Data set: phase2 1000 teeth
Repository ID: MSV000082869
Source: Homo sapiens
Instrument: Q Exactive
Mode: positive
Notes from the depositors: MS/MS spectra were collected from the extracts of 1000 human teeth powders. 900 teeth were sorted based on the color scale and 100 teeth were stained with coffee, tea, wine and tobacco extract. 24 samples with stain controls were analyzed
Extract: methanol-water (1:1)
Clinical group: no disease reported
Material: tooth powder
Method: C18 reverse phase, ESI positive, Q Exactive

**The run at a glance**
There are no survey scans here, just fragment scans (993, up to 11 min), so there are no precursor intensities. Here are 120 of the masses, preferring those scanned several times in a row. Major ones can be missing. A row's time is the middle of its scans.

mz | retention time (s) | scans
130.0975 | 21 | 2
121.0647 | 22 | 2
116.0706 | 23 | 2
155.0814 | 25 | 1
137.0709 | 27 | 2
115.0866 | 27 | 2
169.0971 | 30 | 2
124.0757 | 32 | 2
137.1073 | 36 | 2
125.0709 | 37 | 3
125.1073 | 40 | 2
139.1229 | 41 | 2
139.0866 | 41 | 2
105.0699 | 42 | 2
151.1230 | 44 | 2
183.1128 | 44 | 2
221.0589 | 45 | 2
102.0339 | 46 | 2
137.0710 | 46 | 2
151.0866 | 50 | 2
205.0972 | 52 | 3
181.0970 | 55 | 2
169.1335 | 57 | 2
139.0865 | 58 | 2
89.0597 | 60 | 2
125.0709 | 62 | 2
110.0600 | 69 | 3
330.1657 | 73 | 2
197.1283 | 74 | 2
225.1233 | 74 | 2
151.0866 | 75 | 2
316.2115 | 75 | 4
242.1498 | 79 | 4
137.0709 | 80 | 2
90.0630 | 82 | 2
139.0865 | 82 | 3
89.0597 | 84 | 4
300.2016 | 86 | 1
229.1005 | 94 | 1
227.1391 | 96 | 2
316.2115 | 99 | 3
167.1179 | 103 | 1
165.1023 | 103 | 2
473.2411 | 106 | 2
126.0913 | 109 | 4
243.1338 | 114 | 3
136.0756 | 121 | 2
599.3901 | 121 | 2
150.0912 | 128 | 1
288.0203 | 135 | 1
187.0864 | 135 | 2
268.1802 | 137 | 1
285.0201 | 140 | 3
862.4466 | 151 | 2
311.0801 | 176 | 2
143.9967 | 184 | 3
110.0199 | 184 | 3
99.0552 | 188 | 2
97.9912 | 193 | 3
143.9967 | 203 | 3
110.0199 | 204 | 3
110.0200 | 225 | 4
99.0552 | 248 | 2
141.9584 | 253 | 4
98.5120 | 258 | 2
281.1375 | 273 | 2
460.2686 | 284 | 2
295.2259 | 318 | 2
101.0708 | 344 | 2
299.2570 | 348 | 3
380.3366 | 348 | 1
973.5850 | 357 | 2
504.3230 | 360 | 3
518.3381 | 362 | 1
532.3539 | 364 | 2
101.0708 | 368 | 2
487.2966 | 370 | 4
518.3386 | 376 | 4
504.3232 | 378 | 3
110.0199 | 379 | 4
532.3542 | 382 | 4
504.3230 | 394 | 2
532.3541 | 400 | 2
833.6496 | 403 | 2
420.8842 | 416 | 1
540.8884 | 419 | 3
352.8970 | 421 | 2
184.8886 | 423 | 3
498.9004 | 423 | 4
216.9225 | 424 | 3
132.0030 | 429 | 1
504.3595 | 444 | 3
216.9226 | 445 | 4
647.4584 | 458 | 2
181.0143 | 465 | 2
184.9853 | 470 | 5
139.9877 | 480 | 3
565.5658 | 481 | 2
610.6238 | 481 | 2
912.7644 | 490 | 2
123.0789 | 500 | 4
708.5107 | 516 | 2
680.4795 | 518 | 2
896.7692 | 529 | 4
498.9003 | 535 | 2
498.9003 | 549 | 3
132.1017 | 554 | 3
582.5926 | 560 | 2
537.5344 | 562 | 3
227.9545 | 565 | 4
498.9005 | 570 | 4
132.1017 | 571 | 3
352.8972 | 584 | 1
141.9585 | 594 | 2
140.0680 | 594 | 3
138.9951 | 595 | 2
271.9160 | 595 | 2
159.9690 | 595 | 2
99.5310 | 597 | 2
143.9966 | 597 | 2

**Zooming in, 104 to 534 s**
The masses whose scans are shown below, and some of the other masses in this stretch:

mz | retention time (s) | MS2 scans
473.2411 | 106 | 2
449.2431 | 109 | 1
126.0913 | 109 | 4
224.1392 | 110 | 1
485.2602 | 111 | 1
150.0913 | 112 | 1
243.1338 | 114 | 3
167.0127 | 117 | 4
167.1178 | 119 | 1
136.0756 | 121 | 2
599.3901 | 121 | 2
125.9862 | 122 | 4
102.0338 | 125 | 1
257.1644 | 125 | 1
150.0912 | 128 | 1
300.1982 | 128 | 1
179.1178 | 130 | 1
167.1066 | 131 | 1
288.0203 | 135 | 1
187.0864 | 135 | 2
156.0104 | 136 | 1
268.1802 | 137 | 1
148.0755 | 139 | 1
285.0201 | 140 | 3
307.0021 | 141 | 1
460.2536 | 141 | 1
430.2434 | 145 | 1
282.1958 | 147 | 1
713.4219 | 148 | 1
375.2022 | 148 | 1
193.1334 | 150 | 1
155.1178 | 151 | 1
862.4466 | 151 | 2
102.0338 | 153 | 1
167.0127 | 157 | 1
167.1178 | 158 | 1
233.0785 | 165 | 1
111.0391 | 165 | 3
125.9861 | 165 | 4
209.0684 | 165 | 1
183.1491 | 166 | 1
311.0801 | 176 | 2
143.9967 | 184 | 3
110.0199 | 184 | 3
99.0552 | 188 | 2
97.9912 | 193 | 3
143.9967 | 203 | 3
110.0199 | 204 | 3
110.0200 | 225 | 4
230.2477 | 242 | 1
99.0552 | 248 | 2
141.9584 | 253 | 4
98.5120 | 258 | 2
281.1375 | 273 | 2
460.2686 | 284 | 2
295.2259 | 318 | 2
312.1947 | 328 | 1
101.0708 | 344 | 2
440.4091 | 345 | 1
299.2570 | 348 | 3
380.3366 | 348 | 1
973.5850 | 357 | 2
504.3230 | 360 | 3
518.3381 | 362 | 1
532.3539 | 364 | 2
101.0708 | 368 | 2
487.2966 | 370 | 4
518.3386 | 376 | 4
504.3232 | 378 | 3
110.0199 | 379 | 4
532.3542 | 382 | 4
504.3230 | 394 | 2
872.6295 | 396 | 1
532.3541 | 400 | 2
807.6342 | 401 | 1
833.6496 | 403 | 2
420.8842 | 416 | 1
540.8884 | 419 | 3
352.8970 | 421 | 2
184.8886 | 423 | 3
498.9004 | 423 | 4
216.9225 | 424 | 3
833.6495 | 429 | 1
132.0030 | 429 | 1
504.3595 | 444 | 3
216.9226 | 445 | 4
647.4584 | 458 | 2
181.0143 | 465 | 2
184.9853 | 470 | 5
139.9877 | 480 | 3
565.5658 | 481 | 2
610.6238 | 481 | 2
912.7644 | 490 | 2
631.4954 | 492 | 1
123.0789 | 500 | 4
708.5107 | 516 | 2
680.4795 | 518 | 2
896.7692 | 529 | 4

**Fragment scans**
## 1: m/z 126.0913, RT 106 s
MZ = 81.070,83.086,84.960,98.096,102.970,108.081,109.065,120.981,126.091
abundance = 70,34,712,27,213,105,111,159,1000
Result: The ion is C7H12NO+.

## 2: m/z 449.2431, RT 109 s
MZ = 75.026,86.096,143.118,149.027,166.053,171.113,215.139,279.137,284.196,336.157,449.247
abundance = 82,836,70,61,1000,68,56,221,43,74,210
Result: Ion C19H37N4O6S+, likely [M+H]+ of C19H36N4O6S; structure open. (p = 0.82).
Assigned peaks: 449.247 precursor; 336.157 C13H26N3O5S+ loss of C6H11NO; 284.196 C14H26N3O3+ loss of C5H11NO3S; 279.137 C11H23N2O4S+ loss of C8H14N2O2; 215.139 C10H19N2O3+; 171.113 C8H15N2O2+; 166.053 C5H12NO3S+; 149.027 C5H9O3S+; 143.118 C7H15N2O+; 86.096 C5H12N+; 75.026 C3H7S+
Candidates for C19H36N4O6S [M+H]+, with the chance of each: CC(C)CC(N)C(=O)NCC(=O)NC(CC(C)C)C(=O)NC(CCS(C)=O)C(=O)O (in silico) (8%); CCC(C)C(N)C(=O)NCC(=O)NC(CC(C)C)C(=O)NC(CCS(C)=O)C(=O)O (in silico) (3%); other (89%)

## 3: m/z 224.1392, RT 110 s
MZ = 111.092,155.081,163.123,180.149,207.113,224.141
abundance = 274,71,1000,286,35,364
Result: The ion is C11H18N3O2+. This scan alone may not settle the call. (p = 0.92).
Assigned peaks: 224.141 precursor; 180.149 C10H18N3+ loss of CO2; 163.123 C10H15N2+ loss of CH3NO2; 155.081 C7H11N2O2+ loss of C4H7N; 111.092 C6H11N2+ loss of C5H7NO2

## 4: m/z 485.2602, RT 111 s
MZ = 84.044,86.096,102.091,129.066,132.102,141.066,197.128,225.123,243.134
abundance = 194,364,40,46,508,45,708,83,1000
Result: Tentative composition C22H37N4O8+. (p = 0.90).
Assigned peaks: 243.134 C11H19N2O4+; 225.123 C11H17N2O3+; 197.128 C10H17N2O2+; 141.066 C6H9N2O2+; 132.102 C6H14NO2+; 129.066 C5H9N2O2+; 102.091 C5H12NO+; 86.096 C5H12N+; 84.044 C4H6NO+

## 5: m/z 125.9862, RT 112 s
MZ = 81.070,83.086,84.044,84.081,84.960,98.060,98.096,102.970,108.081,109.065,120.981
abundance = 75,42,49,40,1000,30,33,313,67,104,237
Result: Probably not a sample metabolite as such: calcium adduct ion, CaC3H4NO2+. This scan alone may not settle the call. (p = 0.88)

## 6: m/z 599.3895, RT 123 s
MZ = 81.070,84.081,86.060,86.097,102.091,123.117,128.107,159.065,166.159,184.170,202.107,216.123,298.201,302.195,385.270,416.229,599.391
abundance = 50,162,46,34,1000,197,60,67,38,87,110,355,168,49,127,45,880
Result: Small ions: 123.117 C9H15+, 84.081 C5H10N+. Often a marker: 84.081 (lysine or pipecolate immonium); isomers are possible. Formula candidates: C31H55N2O9+ 0.30. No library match.

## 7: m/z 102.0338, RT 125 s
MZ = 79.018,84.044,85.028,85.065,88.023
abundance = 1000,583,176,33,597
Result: No confident formula. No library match.

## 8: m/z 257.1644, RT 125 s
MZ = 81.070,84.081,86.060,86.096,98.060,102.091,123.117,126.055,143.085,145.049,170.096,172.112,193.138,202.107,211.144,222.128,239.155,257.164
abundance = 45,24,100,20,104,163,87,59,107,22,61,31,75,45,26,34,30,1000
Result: Tentative composition C16H21N2O+. This ion alone may not settle the call. (p = 0.60).
Assigned peaks: 257.164 precursor; 239.155 C16H19N2+ loss of H2O; 222.128 C16H16N+ loss of H2O + NH3; 172.112 C12H14N+ loss of C4H7NO; 170.096 C12H12N+ loss of C4H9NO; 143.085 C11H11+ loss of C5H10N2O; 123.117 C9H15+ loss of C7H6N2O; 102.091 C5H12NO+ loss of C11H9N; 98.060 C5H8NO+ loss of C11H13N; 86.096 C5H12N+ loss of C11H9NO; 86.060 C4H8NO+ loss of C12H13N; 84.081 C5H10N+ loss of C11H11NO; 81.070 C6H9+ loss of C10H12N2O

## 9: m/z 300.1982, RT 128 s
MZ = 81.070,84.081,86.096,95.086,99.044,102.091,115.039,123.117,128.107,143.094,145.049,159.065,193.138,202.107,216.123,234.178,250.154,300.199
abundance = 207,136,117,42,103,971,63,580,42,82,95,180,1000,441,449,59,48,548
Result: Small ions: 123.117 C9H15+, 86.096 C5H12N+, 84.081 C5H10N+, 81.070 C6H9+. No confident formula. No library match.

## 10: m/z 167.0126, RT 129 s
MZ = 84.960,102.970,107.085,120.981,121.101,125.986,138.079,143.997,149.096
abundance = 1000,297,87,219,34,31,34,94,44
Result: Likely inorganic or metal-containing ion. (p = 0.80)

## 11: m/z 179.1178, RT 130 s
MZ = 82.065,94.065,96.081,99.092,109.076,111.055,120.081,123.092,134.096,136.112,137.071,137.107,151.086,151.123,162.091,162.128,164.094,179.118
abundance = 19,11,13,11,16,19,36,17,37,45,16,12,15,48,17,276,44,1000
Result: The ion is C10H15N2O+.

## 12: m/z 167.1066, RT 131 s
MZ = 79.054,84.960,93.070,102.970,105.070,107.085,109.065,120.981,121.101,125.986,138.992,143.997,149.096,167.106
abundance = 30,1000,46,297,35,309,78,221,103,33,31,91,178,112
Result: Tentative composition C10H15O2+. Possibly formed in the source. Some main peaks are unassigned, so the spectrum may be mixed.

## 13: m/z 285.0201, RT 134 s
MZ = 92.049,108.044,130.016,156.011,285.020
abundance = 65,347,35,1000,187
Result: Level 2: Sulfachloropyridazine | C10H9ClN4O2S | [M+H]+ | Nc1ccc(S(=O)(=O)Nc2ccc(Cl)nn2)cc1.
Assigned peaks: 285.020 precursor; 156.011 C6H6NO2S+ loss of C4H4ClN3; 130.016 C4H5ClN3+ loss of C6H5NO2S; 108.044 C6H6NO+ loss of C4H4ClN3OS; 92.049 C6H6N+ loss of C4H4ClN3O2S

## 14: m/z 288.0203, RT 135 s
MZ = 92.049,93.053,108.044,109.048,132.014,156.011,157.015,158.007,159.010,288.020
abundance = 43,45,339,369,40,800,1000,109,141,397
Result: The ion is C10H11ClN3O3S+. (p = 0.94).
Assigned peaks: 288.020 precursor; 159.010 C6H7O3S+ loss of C4H4ClN3; 156.011 C6H6NO2S+ loss of C4H5ClN2O; 108.044 C6H6NO+ loss of C4H5ClN2O2S; 92.049 C6H6N+ loss of C4H5ClN2O3S

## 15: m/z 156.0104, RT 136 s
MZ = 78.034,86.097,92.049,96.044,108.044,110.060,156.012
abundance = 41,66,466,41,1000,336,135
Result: Ion C6H6NO2S+, likely [M+H]+ of C6H5NO2S; structure open. (p = 0.85).
Assigned peaks: 156.012 precursor; 108.044 C6H6NO+ loss of OS; 96.044 C5H6NO+ loss of COS; 92.049 C6H6N+ loss of O2S; 78.034 C5H4N+ loss of CH2O2S

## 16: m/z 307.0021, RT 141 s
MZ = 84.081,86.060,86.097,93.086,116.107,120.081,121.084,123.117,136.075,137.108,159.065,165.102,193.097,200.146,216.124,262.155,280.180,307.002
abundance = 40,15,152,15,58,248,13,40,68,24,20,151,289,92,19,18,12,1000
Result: Appears at about the same time as scan 13, and the two masses fit one molecule, C10H9ClN4O2S, as [M+H]+ there and [M+Na]+ here. The ion is then C10H9ClN4NaO2S+.

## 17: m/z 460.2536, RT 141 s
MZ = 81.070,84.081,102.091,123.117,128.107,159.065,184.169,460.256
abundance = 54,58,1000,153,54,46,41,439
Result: Tentative composition C22H38NO9+. This scan alone may not settle the call. (p = 0.74).
Assigned peaks: 460.256 precursor; 184.169 C11H22NO+; 159.065 C7H11O4+; 128.107 C7H14NO+; 123.117 C9H15+; 102.091 C5H12NO+; 84.081 C5H10N+; 81.070 C6H9+

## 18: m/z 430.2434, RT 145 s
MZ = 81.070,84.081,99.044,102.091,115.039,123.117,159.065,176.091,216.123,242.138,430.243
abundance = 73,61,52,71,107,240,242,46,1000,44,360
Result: Likely COC(=O)CCC(=O)OCCN1C(C)(C)CC(OC(=O)CCC(=O)OC)CC1(C)C (C21H35NO8, [M+H]+). (p = 0.78).
Assigned peaks: 430.243 precursor; 242.138 C12H20NO4+ loss of C9H16O4; 216.123 C10H18NO4+; 176.091 C7H14NO4+; 159.065 C7H11O4+; 123.117 C9H15+; 115.039 C5H7O3+; 102.091 C5H12NO+; 99.044 C5H7O2+; 84.081 C5H10N+ tetrahydropyridinium (piperidine type); 81.070 C6H9+
Candidates for C21H35NO8 [M+H]+, with the chance of each: COC(=O)CCC(=O)OCCN1C(C)(C)CC(OC(=O)CCC(=O)OC)CC1(C)C (78%); other (22%)

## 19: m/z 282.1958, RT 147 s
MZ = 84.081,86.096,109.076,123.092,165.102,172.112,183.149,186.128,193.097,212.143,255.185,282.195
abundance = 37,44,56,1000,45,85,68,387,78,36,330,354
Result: The ion is C18H24N3+. This scan alone may not settle the call. (p = 0.92).
Assigned peaks: 282.195 precursor; 255.185 C17H23N2+ loss of HCN; 186.128 C13H16N+ loss of C5H8N2; 172.112 C12H14N+ loss of C6H10N2; 123.092 C7H11N2+ loss of C11H13N; 109.076 C6H9N2+ loss of C12H15N; 86.096 C5H12N+ loss of C13H12N2

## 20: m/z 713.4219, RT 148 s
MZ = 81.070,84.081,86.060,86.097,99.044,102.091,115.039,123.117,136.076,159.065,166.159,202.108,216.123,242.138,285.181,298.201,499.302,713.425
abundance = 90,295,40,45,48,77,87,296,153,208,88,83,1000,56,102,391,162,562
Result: Tentative composition C36H61N2O12+. (p = 0.67).
Assigned peaks: 713.425 precursor; 499.302 C25H43N2O8+; 298.201 C16H28NO4+; 285.181 C14H25N2O4+; 242.138 C12H20NO4+; 216.123 C10H18NO4+; 202.108 C9H16NO4+; 166.159 C11H20N+; 159.065 C7H11O4+; 136.076 C8H10NO+; 123.117 C9H15+; 115.039 C5H7O3+; 102.091 C5H12NO+; 99.044 C5H7O2+; 86.097 C5H12N+; 84.081 C5H10N+; 81.070 C6H9+

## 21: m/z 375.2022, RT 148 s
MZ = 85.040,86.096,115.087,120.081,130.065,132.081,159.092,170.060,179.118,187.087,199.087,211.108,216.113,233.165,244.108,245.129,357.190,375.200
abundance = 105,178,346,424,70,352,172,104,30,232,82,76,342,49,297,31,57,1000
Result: Formula candidates: C19H27N4O4+ 0.90. Top candidate: [M+H]+ of C19H26N4O4. Assuming C19H27N4O4+: assigned product ions: 357.190 C19H25N4O3+, 245.129 C14H17N2O2+, 244.108 C13H14N3O2+, 233.165 C14H21N2O+, 216.113 C12H14N3O+, 211.108 C10H15N2O3+, 199.087 C12H11N2O+, 187.087 C11H11N2O+, 179.118 C10H15N2O+, 170.060 C11H8NO+, 159.092 C10H11N2+, 132.081 C9H10N+, 130.065 C9H8N+, 120.081 C8H10N+, 115.087 C5H11N2O+, 86.096 C5H12N+, 85.040 C3H5N2O+. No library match.

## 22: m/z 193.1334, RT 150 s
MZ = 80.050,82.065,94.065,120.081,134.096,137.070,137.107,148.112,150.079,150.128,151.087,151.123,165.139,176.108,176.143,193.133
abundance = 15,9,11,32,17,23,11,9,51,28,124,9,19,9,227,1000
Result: Ion C11H17N2O+, likely [M+H]+ of C11H16N2O; structure open. (p = 0.86).
Assigned peaks: 193.133 precursor; 165.139 C10H17N2+ loss of CO; 151.123 C9H15N2+ loss of C2H2O; 151.087 C8H11N2O+ loss of C3H6; 150.128 C10H16N+ loss of HNCO; 150.079 C8H10N2O+•; 148.112 C10H14N+ loss of CH3NO; 137.107 C8H13N2+ loss of C3H4O; 137.070 C7H9N2O+ loss of C4H8; 134.096 C9H12N+ loss of C2H5NO; 120.081 C8H10N+ loss of C3H7NO; 94.065 C6H8N+ loss of C5H9NO; 80.050 C5H6N+ loss of C6H11NO
Candidates for C11H16N2O [M+H]+, with the chance of each: Le-pyrrolopyrazine B, CC(C)Cc1ncc2n(c1=O)CCC2 (20%); 3-propan-2-yl-3,4,6,7-tetrahydro-1H-quinoxalin-2-one, CC(C)C1NC2=CCCC=C2NC1=O (3%); other (77%)

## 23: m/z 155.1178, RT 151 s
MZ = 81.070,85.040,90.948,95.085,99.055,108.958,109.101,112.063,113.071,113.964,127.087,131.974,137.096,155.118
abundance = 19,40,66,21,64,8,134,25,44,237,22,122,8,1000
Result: The ion is C8H15N2O+. This ion alone may not settle the call.

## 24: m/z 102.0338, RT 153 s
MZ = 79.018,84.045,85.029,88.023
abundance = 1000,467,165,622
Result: No confident formula. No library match.

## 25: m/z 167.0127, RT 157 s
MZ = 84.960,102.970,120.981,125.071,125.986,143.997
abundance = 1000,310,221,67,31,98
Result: Likely inorganic or metal-containing ion. (p = 0.80)

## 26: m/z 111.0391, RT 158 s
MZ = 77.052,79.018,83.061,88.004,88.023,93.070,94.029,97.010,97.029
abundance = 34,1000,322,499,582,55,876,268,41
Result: No confident formula. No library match.

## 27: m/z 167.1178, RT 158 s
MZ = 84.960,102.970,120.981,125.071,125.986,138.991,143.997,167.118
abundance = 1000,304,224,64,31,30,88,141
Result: Tentative composition C9H15N2O+. This scan alone may not settle the call. Some main peaks are unassigned, so the spectrum may be mixed.

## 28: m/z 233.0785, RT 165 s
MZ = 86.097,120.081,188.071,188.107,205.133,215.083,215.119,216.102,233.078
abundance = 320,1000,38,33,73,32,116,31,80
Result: Small ions: 86.097 C5H12N+. Often a marker: 86.097 (leucine or isoleucine immonium); isomers are possible. No confident formula. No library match.

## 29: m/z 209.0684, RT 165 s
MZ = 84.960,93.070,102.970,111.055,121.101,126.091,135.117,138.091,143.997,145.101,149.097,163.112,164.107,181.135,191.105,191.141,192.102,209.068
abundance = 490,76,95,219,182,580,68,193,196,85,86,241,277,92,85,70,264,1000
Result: Tentative composition C11H10N2NaO+. This ion alone may not settle the call.

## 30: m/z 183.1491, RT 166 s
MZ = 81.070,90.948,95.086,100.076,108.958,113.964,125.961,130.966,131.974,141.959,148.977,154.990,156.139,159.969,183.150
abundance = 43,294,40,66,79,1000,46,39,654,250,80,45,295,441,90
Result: Tentative composition C10H19N2O+. This scan alone may not settle the call. Some main peaks are unassigned, so the spectrum may be mixed.

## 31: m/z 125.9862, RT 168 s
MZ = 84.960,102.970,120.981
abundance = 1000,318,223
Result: Probably not a sample metabolite as such: calcium adduct ion, CaC3H4NO2+. (p = 0.65)

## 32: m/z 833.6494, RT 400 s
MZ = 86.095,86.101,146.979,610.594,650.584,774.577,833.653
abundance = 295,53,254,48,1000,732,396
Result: Ion C47H91N2NaO6P+, likely [M+Na]+ of C47H91N2O6P; structure open. (p = 0.94). Likely class: Sphingolipids.
Assigned peaks: 833.653 precursor; 774.577 C44H82NNaO6P+ loss of C3H9N; 610.594 C42H76NO+

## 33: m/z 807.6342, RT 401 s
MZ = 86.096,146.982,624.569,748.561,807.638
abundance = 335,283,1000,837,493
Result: Lipid SM 40:2;O2 (C45H89N2O6P, [M+Na]+); chains and positions are not fixed. (p = 0.93).
Assigned peaks: 807.638 precursor; 748.561 C42H80NNaO6P+ loss of C3H9N; 146.982 C2H5NaO4P+; 86.096 C5H12N+

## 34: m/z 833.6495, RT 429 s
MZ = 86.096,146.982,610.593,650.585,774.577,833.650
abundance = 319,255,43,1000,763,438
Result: Lipid SM 42:3;O2 (C47H91N2O6P, [M+Na]+); chains and positions are not fixed. (p = 0.92).
Assigned peaks: 833.650 precursor; 774.577 C44H82NNaO6P+ loss of C3H9N; 146.982 C2H5NaO4P+; 86.096 C5H12N+

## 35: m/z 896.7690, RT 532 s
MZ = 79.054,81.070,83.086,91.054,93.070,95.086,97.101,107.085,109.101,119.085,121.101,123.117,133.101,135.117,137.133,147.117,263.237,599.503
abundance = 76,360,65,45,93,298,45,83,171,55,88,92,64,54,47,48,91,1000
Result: [M+NH4]+ of TG 54:6, C57H98O6 (rule-based lipid annotation).
Assigned peaks: 599.503 C39H67O4+; 263.237 C18H31O+; 147.117 C11H15+; 137.133 C10H17+; 135.117 C10H15+; 133.101 C10H13+; 123.117 C9H15+; 121.101 C9H13+; 119.085 C9H11+; 109.101 C8H13+; 107.085 C8H11+; 97.101 C7H13+; 95.086 C7H11+; 93.070 C7H9+; 91.054 C7H7+; 83.086 C6H11+; 81.070 C6H9+; 79.054 C6H7+

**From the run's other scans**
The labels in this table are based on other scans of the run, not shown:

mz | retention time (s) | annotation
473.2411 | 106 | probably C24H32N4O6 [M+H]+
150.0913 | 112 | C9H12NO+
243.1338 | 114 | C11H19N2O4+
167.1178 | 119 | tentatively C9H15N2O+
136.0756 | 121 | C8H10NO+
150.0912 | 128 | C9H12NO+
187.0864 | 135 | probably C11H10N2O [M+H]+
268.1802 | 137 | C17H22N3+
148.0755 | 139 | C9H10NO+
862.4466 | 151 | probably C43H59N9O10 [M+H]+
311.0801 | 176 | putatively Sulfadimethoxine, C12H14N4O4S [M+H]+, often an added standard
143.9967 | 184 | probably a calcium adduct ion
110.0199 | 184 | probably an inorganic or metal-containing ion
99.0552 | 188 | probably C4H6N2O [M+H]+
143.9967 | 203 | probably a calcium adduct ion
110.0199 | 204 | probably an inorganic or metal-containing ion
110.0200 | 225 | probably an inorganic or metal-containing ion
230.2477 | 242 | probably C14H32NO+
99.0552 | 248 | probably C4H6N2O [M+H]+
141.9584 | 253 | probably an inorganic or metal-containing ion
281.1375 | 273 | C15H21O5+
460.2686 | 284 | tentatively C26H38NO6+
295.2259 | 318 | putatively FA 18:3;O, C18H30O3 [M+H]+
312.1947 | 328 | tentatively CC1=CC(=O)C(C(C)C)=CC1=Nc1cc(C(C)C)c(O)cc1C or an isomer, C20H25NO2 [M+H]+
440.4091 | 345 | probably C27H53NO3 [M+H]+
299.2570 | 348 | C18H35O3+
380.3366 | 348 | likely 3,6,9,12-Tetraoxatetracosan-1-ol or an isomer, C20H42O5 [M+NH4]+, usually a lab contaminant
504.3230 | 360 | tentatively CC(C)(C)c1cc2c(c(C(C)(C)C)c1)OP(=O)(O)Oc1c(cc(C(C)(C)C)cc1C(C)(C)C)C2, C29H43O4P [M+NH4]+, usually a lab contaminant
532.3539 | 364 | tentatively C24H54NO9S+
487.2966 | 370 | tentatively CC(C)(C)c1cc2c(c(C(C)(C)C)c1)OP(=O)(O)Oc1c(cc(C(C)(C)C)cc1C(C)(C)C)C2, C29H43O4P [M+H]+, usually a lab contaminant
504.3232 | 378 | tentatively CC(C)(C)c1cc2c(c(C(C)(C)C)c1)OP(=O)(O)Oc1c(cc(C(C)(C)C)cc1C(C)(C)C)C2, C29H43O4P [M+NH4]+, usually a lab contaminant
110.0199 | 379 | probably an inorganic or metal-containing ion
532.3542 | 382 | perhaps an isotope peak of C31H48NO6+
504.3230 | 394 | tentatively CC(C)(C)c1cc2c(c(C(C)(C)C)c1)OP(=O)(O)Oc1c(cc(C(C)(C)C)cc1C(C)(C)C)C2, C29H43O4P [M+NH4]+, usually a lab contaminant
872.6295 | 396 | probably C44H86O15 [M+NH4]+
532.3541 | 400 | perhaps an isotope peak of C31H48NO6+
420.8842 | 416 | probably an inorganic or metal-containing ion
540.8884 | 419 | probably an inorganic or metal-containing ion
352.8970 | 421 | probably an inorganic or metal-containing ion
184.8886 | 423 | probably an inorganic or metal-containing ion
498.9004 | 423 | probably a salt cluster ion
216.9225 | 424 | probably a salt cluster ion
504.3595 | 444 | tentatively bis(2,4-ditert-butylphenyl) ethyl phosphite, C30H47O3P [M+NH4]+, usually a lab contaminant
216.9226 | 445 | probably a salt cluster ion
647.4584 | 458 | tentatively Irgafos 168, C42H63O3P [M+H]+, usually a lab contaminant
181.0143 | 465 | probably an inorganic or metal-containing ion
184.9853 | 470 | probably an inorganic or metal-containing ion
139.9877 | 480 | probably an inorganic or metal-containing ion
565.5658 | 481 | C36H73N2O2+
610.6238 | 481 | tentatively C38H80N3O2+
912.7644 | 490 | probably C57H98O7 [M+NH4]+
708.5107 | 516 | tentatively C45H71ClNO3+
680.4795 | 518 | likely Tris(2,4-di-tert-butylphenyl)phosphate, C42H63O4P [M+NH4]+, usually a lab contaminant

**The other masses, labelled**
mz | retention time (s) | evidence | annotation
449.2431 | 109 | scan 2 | probably C19H36N4O6S [M+H]+
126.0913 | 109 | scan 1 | probably C7H12NO+
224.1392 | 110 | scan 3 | probably C11H18N3O2+
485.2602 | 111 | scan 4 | tentatively C22H37N4O8+
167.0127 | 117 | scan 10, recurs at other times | probably an inorganic or metal-containing ion (perhaps background, or a peak's tail)
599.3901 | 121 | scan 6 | not assigned
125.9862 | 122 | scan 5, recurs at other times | probably a calcium adduct ion (perhaps background, or a peak's tail)
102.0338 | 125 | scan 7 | not assigned
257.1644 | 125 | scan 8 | tentatively C16H21N2O+
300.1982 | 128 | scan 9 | not assigned
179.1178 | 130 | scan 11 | probably C10H15N2O+
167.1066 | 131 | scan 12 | tentatively C10H15O2+ (the spectrum may be mixed)
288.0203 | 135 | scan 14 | C10H11ClN3O3S+
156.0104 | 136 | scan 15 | probably C6H5NO2S [M+H]+
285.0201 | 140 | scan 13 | putatively Sulfachloropyridazine, C10H9ClN4O2S [M+H]+, often an added standard
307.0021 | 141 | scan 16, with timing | probably [M+Na]+ of the molecule that gives 285.0201 (putatively Sulfachloropyridazine), often an added standard
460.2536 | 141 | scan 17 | tentatively C22H38NO9+
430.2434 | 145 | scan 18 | likely COC(=O)CCC(=O)OCCN1C(C)(C)CC(OC(=O)CCC(=O)OC)CC1(C)C, C21H35NO8 [M+H]+, usually a lab contaminant
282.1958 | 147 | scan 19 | probably C18H24N3+
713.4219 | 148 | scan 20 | tentatively C36H61N2O12+
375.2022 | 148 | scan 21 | not assigned
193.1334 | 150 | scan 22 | probably C11H16N2O [M+H]+
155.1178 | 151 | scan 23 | probably C8H15N2O+
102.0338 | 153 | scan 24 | not assigned
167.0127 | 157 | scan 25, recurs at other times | probably an inorganic or metal-containing ion (perhaps background, or a peak's tail)
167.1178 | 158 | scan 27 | tentatively C9H15N2O+ (the spectrum may be mixed)
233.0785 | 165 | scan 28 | not assigned
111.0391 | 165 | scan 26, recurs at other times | not assigned (perhaps background, or a peak's tail)
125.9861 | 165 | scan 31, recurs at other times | probably a calcium adduct ion (perhaps background, or a peak's tail)
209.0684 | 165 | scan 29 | tentatively C11H10N2NaO+
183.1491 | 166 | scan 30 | tentatively C10H19N2O+ (the spectrum may be mixed)
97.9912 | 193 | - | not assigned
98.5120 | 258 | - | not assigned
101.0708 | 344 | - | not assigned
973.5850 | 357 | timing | probably [2M+H]+ of the molecule that gives 504.3230 (C29H43O4P), usually a lab contaminant
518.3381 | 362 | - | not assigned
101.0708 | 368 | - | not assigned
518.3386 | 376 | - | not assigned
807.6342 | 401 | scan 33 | SM 40:2;O2, C45H89N2O6P [M+Na]+
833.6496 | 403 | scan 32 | probably C47H91N2O6P [M+Na]+
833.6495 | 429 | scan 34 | SM 42:3;O2, C47H91N2O6P [M+Na]+
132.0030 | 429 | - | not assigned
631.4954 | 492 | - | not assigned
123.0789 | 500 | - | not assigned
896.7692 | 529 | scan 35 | TG 54:6, C57H98O6 [M+NH4]+

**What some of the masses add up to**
- At 140 s, 2 masses probably come from one molecule, putatively Sulfachloropyridazine (C10H9ClN4O2S), often an added standard: 285.0201 [M+H]+ and 307.0021 [M+Na]+.
- At 360 s, 2 masses probably come from one molecule, tentatively CC(C)(C)c1cc2c(c(C(C)(C)C)c1)OP(=O)(O)Oc1c(cc(C(C)(C)C)cc1C(C)(C)C)C2 (C29H43O4P), usually a lab contaminant: 504.3230 [M+NH4]+ and 973.5850 [2M+H]+.